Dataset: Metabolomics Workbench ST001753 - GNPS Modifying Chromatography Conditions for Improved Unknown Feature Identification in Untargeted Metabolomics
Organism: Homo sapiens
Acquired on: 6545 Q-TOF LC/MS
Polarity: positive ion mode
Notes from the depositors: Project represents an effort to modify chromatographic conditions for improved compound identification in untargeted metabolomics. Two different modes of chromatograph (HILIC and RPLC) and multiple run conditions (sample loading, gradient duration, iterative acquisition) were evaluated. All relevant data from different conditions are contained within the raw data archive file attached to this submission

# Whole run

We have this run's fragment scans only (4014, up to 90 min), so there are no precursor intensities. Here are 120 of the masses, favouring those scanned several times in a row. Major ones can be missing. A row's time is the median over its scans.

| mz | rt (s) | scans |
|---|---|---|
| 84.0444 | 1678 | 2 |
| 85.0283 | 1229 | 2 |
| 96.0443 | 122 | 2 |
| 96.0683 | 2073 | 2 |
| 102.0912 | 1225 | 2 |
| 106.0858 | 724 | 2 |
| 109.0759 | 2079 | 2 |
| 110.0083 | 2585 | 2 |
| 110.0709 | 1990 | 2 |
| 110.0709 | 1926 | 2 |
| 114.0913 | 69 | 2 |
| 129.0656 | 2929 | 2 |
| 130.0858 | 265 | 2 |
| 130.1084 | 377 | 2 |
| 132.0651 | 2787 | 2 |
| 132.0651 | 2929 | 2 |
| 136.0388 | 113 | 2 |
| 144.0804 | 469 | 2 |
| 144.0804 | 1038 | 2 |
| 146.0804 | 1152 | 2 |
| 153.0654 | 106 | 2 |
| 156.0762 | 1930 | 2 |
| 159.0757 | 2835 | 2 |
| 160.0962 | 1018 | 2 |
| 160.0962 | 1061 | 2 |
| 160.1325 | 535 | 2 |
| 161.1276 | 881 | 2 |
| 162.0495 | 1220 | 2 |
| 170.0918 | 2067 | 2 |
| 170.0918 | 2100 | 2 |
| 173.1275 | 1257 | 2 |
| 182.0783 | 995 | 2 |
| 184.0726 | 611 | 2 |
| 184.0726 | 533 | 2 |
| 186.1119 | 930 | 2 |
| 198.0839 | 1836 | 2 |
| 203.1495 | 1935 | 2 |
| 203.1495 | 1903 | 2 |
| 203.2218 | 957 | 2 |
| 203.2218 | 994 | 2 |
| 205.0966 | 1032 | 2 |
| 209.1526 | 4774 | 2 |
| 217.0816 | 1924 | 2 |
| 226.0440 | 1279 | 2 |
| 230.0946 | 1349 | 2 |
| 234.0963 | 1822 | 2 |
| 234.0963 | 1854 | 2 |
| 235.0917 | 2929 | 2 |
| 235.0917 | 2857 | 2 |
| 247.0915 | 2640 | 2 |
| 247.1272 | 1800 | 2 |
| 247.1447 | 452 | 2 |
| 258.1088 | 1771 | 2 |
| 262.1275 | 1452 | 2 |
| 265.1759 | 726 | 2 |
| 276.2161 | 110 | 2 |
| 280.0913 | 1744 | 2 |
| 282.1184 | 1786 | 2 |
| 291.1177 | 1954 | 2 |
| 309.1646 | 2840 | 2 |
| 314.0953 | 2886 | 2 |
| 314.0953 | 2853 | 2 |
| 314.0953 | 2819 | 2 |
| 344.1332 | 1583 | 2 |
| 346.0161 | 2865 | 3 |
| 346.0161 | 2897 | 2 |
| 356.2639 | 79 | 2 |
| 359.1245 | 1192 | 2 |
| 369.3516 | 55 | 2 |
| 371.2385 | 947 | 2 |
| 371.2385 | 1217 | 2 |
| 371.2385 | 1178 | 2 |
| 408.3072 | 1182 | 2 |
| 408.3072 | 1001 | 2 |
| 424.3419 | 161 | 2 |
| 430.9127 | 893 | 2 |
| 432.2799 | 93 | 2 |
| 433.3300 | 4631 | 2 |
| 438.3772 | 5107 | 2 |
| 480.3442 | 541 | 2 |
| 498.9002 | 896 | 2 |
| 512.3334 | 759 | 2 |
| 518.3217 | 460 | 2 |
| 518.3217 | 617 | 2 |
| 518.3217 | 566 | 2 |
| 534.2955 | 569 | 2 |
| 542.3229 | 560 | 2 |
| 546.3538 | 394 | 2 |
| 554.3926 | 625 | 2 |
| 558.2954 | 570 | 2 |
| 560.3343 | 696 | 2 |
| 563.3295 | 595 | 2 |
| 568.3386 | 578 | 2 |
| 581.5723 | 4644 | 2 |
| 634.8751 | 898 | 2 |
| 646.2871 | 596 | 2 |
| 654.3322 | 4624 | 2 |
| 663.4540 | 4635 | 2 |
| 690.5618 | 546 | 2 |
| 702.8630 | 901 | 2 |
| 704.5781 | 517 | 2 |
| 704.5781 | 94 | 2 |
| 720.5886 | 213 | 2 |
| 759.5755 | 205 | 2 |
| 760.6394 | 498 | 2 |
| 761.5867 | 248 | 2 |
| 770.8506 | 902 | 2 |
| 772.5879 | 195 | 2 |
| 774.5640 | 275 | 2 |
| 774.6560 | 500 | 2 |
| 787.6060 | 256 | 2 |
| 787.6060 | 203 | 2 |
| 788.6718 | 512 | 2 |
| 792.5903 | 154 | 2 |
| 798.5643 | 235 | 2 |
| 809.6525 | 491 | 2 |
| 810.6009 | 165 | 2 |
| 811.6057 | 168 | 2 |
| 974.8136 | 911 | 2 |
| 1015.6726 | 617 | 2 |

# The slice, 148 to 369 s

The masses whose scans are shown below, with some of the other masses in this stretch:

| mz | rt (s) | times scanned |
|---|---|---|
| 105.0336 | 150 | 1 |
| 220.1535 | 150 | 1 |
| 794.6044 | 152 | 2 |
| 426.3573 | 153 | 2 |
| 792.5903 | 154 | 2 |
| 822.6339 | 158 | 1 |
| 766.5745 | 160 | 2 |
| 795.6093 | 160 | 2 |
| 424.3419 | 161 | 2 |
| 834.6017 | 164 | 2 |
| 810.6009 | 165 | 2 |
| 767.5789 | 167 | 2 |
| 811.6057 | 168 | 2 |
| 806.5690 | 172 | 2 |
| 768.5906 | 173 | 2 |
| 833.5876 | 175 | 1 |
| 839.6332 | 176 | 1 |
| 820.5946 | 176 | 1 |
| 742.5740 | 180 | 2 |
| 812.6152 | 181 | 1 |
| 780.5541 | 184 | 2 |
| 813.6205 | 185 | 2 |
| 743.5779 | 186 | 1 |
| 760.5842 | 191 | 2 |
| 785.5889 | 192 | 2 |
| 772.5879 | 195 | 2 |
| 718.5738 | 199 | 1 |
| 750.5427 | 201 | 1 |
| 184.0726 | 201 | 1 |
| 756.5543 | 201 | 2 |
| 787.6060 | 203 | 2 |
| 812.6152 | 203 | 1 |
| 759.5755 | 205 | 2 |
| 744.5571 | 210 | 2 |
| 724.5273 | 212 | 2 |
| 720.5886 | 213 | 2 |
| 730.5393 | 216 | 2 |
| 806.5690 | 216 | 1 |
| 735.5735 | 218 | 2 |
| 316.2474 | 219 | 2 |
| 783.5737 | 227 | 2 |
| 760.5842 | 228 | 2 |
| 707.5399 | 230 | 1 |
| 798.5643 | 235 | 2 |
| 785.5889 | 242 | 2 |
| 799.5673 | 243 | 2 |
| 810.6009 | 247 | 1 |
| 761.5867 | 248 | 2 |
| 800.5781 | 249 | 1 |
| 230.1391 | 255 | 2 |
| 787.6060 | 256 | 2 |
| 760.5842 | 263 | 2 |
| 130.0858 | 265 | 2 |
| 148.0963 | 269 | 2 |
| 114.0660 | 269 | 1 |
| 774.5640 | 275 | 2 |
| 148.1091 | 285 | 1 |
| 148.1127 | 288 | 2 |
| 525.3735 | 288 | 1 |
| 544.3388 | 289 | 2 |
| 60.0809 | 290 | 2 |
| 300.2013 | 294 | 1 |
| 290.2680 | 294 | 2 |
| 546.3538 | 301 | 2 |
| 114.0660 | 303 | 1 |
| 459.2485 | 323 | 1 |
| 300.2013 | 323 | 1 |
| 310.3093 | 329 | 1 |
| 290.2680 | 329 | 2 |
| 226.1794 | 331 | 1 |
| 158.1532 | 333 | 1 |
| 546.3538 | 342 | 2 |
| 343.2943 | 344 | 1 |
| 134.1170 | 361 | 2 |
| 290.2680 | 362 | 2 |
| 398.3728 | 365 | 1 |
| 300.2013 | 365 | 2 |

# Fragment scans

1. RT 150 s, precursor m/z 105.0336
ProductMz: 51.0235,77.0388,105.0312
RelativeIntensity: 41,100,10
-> Best ion formula, uncertain: C7H5O+. Estimated probability 0.80.
Peak assignments: 51.0235 C4H3+ (C3H2O lost); 77.0388 C6H5+ (CO lost)

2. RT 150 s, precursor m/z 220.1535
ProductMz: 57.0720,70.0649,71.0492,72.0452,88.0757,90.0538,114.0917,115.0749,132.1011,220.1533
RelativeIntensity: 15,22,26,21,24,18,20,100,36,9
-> Ion C10H22NO4+, likely [M+H]+ of C10H21NO4; structure open. Estimated probability 0.93.
Structure candidates for C10H21NO4 [M+H]+, most likely first: 2-[bis(2-hydroxyethyl)amino]ethyl 2-methylpropanoate, CC(C)C(=O)OCCN(CCO)CCO, p=0.15; CCCC(=O)OCCN(CCO)CCO (in silico), p=0.11; something else, p=0.74
Peak assignments: 70.0649 C4H8N+; 71.0492 C4H7O+; 72.0452 C3H6NO+; 88.0757 C4H10NO+; 114.0917 C6H12NO+; 115.0749 C6H11O2+; 132.1011 C6H14NO2+ (C4H8O2 lost); 220.1533 C10H22NO4+ precursor

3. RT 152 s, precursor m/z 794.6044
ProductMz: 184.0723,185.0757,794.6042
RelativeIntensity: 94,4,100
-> Ion C46H85NO7P+, likely [M+H]+ of C46H84NO7P; structure open. Estimated probability 0.96.
Peak assignments: 184.0723 C5H15NO4P+; 794.6042 C46H85NO7P+ precursor

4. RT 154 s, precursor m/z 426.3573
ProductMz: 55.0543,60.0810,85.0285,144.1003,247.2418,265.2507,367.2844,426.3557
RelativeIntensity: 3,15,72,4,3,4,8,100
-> Ion formula C25H48NO4+; adduct and structure open. Estimated probability 1.00. Class: Fatty Acyls.
Peak assignments: 55.0543 C4H7+; 60.0810 C3H10N+; 85.0285 C4H5O2+; 247.2418 C18H31+; 265.2507 C18H33O+; 367.2844 C22H39O4+ (C3H9N lost); 426.3557 C25H48NO4+ precursor

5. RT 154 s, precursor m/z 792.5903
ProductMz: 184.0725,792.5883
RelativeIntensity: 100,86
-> Probably PC O-38:6, C46H82NO7P, as [M+H]+. Estimated probability 0.86.
Peak assignments: 184.0725 C5H15NO4P+; 792.5883 C46H83NO7P+ precursor

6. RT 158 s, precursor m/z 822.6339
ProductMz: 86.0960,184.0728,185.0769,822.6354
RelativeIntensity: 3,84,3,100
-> Ion C48H89NO7P+, likely [M+H]+ of C48H88NO7P; structure open. Estimated probability 1.00. Class: Glycerophospholipids.
Peak assignments: 184.0728 C5H15NO4P+; 822.6354 C48H89NO7P+ precursor

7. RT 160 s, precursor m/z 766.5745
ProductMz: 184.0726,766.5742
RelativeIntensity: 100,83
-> Ion formula C44H81NO7P+; adduct and structure open. Estimated probability 0.99. Class: Glycerophospholipids.
Peak assignments: 184.0726 C5H15NO4P+; 766.5742 C44H81NO7P+ precursor

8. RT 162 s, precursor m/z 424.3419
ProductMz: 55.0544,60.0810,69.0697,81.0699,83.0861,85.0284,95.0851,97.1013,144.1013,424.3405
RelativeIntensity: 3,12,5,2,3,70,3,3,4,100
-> Ion formula C25H46NO4+; adduct and structure open. Estimated probability 1.00. Class: Fatty Acyls.
Peak assignments: 60.0810 C3H10N+; 69.0697 C5H9+; 83.0861 C6H11+; 85.0284 C4H5O2+; 97.1013 C7H13+; 144.1013 C7H14NO2+; 424.3405 C25H46NO4+ precursor

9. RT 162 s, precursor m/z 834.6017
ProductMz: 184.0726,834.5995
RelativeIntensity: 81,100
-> Lipid PC 40:6 (C48H84NO8P, [M+H]+); chains and positions are not fixed. Estimated probability 0.98.
Peak assignments: 184.0726 C5H15NO4P+; 834.5995 C48H85NO8P+ precursor

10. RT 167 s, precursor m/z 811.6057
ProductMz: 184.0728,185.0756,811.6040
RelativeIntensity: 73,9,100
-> Lipid PC 38:4 (C46H84NO8P, [M+H]+); chains and positions are not fixed. What was isolated is the M+1 isotope of that ion. Estimated probability 0.91.

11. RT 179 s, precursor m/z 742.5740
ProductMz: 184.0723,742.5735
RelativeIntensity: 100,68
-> Ion C42H81NO7P+, likely [M+H]+ of C42H80NO7P; structure open. Estimated probability 0.89. Class: Glycerophospholipids.
Peak assignments: 184.0723 C5H15NO4P+; 742.5735 C42H81NO7P+ precursor

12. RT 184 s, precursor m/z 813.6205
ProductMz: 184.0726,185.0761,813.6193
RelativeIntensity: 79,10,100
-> Lipid PC 38:3 (C46H86NO8P, [M+H]+); chains and positions are not fixed. What was isolated is the M+1 isotope of that ion. Estimated probability 0.92.

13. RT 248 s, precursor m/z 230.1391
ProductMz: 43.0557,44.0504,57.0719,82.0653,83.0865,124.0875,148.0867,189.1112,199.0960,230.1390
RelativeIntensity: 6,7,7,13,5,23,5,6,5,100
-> Best ion formula, uncertain: C12H16N5+. The call may need more than this one scan. Estimated probability 0.83.
Peak assignments: 44.0504 C2H6N+; 82.0653 C5H8N+; 124.0875 C6H10N3+; 148.0867 C8H10N3+ (C4H6N2 lost); 230.1390 C12H16N5+ precursor

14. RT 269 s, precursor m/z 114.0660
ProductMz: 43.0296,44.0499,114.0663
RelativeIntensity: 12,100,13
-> [M+H]+ of C4H7N3O; probably Creatinine, CN1CC(=O)NC1=N or a near isomer. Estimated probability 0.70.
Structure candidates for C4H7N3O [M+H]+, most likely first: Creatinine, CN1CC(=O)NC1=N, p=0.35; something else, p=0.65
Peak assignments: 44.0499 C2H6N+ (C2H2N2O lost); 114.0663 C4H8N3O+ precursor

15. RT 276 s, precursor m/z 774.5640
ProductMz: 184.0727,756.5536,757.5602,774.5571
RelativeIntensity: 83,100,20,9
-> Ion C42H81NO9P+, likely [M+H]+ of C42H80NO9P; structure open. Estimated probability 0.79. Class: Glycerophospholipids.
Peak assignments: 184.0727 C5H15NO4P+; 756.5536 C42H79NO8P+ (H2O lost); 757.5602 C42H80NO8P+•; 774.5571 C42H81NO9P+ precursor

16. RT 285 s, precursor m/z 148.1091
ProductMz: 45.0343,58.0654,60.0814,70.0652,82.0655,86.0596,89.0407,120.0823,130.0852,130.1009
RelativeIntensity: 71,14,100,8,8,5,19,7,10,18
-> Small ions: 86.0596 C4H8NO+, 82.0655 C5H8N+, 70.0652 C4H8N+, 60.0814 C3H10N+, 58.0654 C3H8N+, 45.0343 C2H5O+. No formula scored well. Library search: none.

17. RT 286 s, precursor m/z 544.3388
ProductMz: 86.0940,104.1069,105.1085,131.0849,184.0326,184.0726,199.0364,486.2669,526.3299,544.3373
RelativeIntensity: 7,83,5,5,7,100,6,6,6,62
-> Probably LPC 20:4, C28H50NO7P, as [M+H]+. Estimated probability 0.88.
Peak assignments: 104.1069 C5H14NO+; 131.0849 C10H11+; 184.0726 C5H15NO4P+; 199.0364 C5H12O6P+; 526.3299 C28H49NO6P+ (H2O lost); 544.3373 C28H51NO7P+ precursor

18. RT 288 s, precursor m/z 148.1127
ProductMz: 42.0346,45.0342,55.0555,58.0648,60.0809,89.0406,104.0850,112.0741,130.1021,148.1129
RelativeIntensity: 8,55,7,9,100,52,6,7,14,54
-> Losses from the precursor: H2O to 130.1021, C3H9N to 89.0406. Small ions: 42.0346 C2H4N+. No formula scored well. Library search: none.

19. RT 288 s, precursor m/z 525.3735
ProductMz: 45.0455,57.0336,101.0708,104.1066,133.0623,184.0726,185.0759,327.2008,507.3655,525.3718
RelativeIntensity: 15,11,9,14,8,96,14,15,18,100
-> Losses from the precursor: H2O to 507.3655. Small ions: 104.1066 C5H14NO+, 101.0708 C4H9N2O+, 57.0336 C3H5O+. No formula scored well. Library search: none.

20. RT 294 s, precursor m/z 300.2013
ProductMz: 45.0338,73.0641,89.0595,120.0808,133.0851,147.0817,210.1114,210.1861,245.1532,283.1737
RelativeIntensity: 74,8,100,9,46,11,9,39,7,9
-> [M+NH4]+ of C12H26O7, probably Hexaethylene glycol, OCCOCCOCCOCCOCCOCCO. Estimated probability 0.88.
Structure candidates for C12H26O7 [M+NH4]+, most likely first: Hexaethylene glycol, OCCOCCOCCOCCOCCOCCO, p=0.88; something else, p=0.12
Peak assignments: 45.0338 C2H5O+; 73.0641 C4H9O+; 89.0595 C4H9O2+; 133.0851 C6H13O3+; 283.1737 C12H27O7+ (NH3 lost)

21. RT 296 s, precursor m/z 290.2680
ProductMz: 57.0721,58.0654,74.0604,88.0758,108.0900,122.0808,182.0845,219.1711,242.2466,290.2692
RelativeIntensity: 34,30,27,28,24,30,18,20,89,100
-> Ion C16H36NO3+, likely [M+H]+ of C16H35NO3; structure open. Estimated probability 0.80.
Peak assignments: 58.0654 C3H8N+; 74.0604 C3H8NO+; 88.0758 C4H10NO+; 122.0808 C4H12NO3+; 242.2466 C15H32NO+ (CH4O2 lost); 290.2692 C16H36NO3+ precursor

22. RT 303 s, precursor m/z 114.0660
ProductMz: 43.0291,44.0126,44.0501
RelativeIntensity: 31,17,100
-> [M+H]+ of C4H7N3O; probably Creatinine, CN1CC(=O)NC1=N or a near isomer. Estimated probability 0.70.
Structure candidates for C4H7N3O [M+H]+, most likely first: Creatinine, CN1CC(=O)NC1=N, p=0.35; something else, p=0.65
Peak assignments: 44.0126 CH2NO+ (C3H6N2 lost); 44.0501 C2H6N+ (C2H2N2O lost)

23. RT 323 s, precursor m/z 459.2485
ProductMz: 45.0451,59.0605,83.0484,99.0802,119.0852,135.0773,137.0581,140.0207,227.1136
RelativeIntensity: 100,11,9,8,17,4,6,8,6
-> Small ions: 119.0852 C9H11+, 59.0605 C2H7N2+. No formula scored well. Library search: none.

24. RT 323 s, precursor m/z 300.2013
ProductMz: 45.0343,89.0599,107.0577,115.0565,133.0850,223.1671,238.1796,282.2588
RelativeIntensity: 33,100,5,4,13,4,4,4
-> [M+NH4]+ of C12H26O7, probably Hexaethylene glycol, OCCOCCOCCOCCOCCOCCO. Estimated probability 0.89.
Structure candidates for C12H26O7 [M+NH4]+, most likely first: Hexaethylene glycol, OCCOCCOCCOCCOCCOCCO, p=0.89; something else, p=0.11
Peak assignments: 45.0343 C2H5O+; 89.0599 C4H9O2+; 133.0850 C6H13O3+

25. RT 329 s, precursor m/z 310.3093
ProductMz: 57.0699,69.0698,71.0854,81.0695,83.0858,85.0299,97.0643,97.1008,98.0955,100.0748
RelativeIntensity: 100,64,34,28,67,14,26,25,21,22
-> Tentatively the lipid FA 20:1 amide (C20H39NO, [M+H]+). Estimated probability 0.81.
Peak assignments: 57.0699 C4H9+; 69.0698 C5H9+; 71.0854 C5H11+; 81.0695 C6H9+; 83.0858 C6H11+; 97.0643 C6H9O+; 97.1008 C7H13+; 98.0955 C6H12N+; 100.0748 C5H10NO+

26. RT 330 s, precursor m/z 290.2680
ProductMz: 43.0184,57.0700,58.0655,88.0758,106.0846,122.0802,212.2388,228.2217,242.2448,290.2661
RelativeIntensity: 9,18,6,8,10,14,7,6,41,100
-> Small ions: 122.0802 C4H12NO3+, 88.0758 C4H10NO+, 58.0655 C3H8N+, 57.0700 C4H9+, 43.0184 C2H3O+. No formula scored well. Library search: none.

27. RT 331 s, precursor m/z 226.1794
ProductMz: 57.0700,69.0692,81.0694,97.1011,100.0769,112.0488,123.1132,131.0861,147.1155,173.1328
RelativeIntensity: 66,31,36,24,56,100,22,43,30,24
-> Ion formula C13H24NO2+; adduct and structure open. Estimated probability 0.98.
Peak assignments: 57.0700 C4H9+; 69.0692 C5H9+; 81.0694 C6H9+; 97.1011 C7H13+; 131.0861 C10H11+; 173.1328 C13H17+ (2 H2O + NH3 lost)

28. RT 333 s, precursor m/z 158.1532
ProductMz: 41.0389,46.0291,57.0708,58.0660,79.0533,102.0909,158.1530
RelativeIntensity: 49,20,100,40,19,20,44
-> Ion C9H20NO+, likely [M+H]+ of C9H19NO; structure open. Estimated probability 0.95. Class: Carboxylic acids and derivatives.
Peak assignments: 41.0389 C3H5+; 46.0291 CH4NO+; 58.0660 C3H8N+; 79.0533 C6H7+; 102.0909 C5H12NO+ (C4H8 lost); 158.1530 C9H20NO+ precursor

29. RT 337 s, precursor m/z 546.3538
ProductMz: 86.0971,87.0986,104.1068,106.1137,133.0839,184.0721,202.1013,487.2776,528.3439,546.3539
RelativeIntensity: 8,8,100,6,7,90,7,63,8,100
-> Best ion formula, uncertain: C26H54NNaO7P+. Estimated probability 0.67. Class: Glycerophospholipids.
Peak assignments: 86.0971 C5H12N+; 104.1068 C5H14NO+; 487.2776 C23H45NaO7P+ (C3H9N lost); 528.3439 C26H52NNaO6P+ (H2O lost); 546.3539 C26H54NNaO7P+ precursor

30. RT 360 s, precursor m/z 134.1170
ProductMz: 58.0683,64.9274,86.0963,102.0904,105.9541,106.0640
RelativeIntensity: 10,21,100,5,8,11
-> Ion C6H16NO2+, likely [M+H]+ of C6H15NO2; structure open. This scan alone may not settle the call. Estimated probability 0.89.
Peak assignments: 86.0963 C5H12N+ (CH4O2 lost); 102.0904 C5H12NO+ (CH4O lost)

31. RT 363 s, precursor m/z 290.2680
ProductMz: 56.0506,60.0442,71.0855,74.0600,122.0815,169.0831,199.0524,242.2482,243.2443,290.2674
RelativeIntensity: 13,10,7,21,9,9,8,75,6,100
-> Best ion formula, uncertain: C16H36NO3+. This scan alone may not settle the call. Estimated probability 0.85.
Peak assignments: 60.0442 C2H6NO+; 71.0855 C5H11+; 74.0600 C3H8NO+; 122.0815 C4H12NO3+; 242.2482 C15H32NO+ (CH4O2 lost); 290.2674 C16H36NO3+ precursor

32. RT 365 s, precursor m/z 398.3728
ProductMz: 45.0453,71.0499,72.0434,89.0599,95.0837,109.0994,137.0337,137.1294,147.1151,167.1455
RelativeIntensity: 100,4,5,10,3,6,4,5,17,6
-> Small ions: 89.0599 C4H9O2+, 72.0434 C3H6NO+. Candidate ion formulas, none certain: C23H48N3O2+, score 0.32. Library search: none.

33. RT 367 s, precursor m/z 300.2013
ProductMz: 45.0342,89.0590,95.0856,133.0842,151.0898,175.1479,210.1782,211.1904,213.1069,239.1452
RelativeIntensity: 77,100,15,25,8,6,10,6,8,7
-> [M+NH4]+ of C12H26O7, probably Hexaethylene glycol, OCCOCCOCCOCCOCCOCCO. Estimated probability 0.88.
Structure candidates for C12H26O7 [M+NH4]+, most likely first: Hexaethylene glycol, OCCOCCOCCOCCOCCOCCO, p=0.88; something else, p=0.12
Peak assignments: 45.0342 C2H5O+; 89.0590 C4H9O2+; 95.0856 C7H11+

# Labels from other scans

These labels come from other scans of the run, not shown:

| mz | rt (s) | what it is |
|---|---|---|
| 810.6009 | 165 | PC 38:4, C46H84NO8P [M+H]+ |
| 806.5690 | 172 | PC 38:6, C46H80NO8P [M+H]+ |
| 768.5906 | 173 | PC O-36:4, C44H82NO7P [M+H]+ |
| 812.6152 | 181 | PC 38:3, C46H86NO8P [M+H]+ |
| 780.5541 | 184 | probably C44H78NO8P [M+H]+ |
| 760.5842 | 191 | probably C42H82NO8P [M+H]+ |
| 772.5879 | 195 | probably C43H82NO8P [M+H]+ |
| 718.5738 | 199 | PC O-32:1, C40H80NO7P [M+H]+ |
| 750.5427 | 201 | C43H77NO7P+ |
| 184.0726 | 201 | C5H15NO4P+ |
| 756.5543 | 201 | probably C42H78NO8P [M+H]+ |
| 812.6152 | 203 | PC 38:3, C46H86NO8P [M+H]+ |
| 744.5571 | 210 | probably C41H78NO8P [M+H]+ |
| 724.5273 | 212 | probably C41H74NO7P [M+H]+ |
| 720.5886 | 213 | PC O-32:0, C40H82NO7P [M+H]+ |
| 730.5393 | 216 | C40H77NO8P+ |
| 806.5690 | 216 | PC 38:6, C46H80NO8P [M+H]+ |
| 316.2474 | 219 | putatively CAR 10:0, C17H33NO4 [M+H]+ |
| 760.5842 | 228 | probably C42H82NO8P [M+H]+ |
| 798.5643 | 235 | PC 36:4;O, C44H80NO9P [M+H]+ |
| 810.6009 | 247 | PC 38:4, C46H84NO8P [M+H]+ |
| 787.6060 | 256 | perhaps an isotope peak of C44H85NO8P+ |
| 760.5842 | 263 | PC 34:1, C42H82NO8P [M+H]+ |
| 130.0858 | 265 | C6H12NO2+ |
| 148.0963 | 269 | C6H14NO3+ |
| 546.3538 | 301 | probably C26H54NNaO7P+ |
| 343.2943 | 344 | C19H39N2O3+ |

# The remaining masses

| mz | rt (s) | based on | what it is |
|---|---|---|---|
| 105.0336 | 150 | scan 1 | tentatively C7H5O+ |
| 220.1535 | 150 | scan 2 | probably C10H21NO4 [M+H]+ |
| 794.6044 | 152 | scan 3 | probably C46H84NO7P [M+H]+ |
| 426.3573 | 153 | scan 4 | C25H48NO4+ |
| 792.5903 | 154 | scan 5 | likely PC O-38:6, C46H82NO7P [M+H]+ |
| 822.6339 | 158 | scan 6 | probably C48H88NO7P [M+H]+ |
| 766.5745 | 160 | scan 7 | C44H81NO7P+ |
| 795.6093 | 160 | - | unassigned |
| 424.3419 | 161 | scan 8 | C25H46NO4+ |
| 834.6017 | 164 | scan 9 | PC 40:6, C48H84NO8P [M+H]+ |
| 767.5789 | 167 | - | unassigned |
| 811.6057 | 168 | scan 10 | perhaps an isotope peak of C46H85NO8P+ |
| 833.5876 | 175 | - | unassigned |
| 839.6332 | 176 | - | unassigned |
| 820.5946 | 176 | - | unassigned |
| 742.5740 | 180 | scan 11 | probably C42H80NO7P [M+H]+ |
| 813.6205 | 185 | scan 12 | perhaps an isotope peak of C46H87NO8P+ |
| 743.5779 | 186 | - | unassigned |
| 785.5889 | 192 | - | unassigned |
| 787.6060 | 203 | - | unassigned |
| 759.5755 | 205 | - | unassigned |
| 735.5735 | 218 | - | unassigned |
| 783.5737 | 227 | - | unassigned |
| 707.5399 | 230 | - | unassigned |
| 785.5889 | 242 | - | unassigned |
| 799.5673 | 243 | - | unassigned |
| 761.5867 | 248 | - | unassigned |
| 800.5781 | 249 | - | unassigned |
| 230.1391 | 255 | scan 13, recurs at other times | tentatively C12H16N5+ (perhaps background, or a peak's tail) |
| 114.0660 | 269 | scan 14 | likely Creatinine or an isomer, C4H7N3O [M+H]+ |
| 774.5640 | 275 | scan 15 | probably C42H80NO9P [M+H]+ |
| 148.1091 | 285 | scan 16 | unassigned |
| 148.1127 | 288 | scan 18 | unassigned |
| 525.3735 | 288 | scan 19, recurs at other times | unassigned (perhaps background, or a peak's tail) |
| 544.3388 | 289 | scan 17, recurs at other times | likely LPC 20:4, C28H50NO7P [M+H]+ (perhaps background, or a peak's tail) |
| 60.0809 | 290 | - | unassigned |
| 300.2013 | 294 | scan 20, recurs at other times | likely Hexaethylene glycol, C12H26O7 [M+NH4]+, usually a lab contaminant (perhaps background, or a peak's tail) |
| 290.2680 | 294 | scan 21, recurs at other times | probably C16H35NO3 [M+H]+ (perhaps background, or a peak's tail) |
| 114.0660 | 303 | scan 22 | likely Creatinine or an isomer, C4H7N3O [M+H]+ |
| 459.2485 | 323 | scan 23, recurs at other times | unassigned (perhaps background, or a peak's tail) |
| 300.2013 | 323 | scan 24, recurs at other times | likely Hexaethylene glycol, C12H26O7 [M+NH4]+, usually a lab contaminant (perhaps background, or a peak's tail) |
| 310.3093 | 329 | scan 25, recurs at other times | tentatively FA 20:1 amide, C20H39NO [M+H]+, usually a lab contaminant (perhaps background, or a peak's tail) |
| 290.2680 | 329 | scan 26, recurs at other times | unassigned (perhaps background, or a peak's tail) |
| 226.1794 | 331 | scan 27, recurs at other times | C13H24NO2+ (perhaps background, or a peak's tail) |
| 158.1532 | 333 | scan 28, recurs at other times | probably C9H19NO [M+H]+ (perhaps background, or a peak's tail) |
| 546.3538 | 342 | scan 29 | tentatively C26H54NNaO7P+ |
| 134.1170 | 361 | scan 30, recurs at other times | probably C6H15NO2 [M+H]+ (perhaps background, or a peak's tail) |
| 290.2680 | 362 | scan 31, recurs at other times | tentatively C16H36NO3+ (perhaps background, or a peak's tail) |
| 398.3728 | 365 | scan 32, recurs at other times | unassigned (perhaps background, or a peak's tail) |
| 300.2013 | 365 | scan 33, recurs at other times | likely Hexaethylene glycol, C12H26O7 [M+NH4]+, usually a lab contaminant (perhaps background, or a peak's tail) |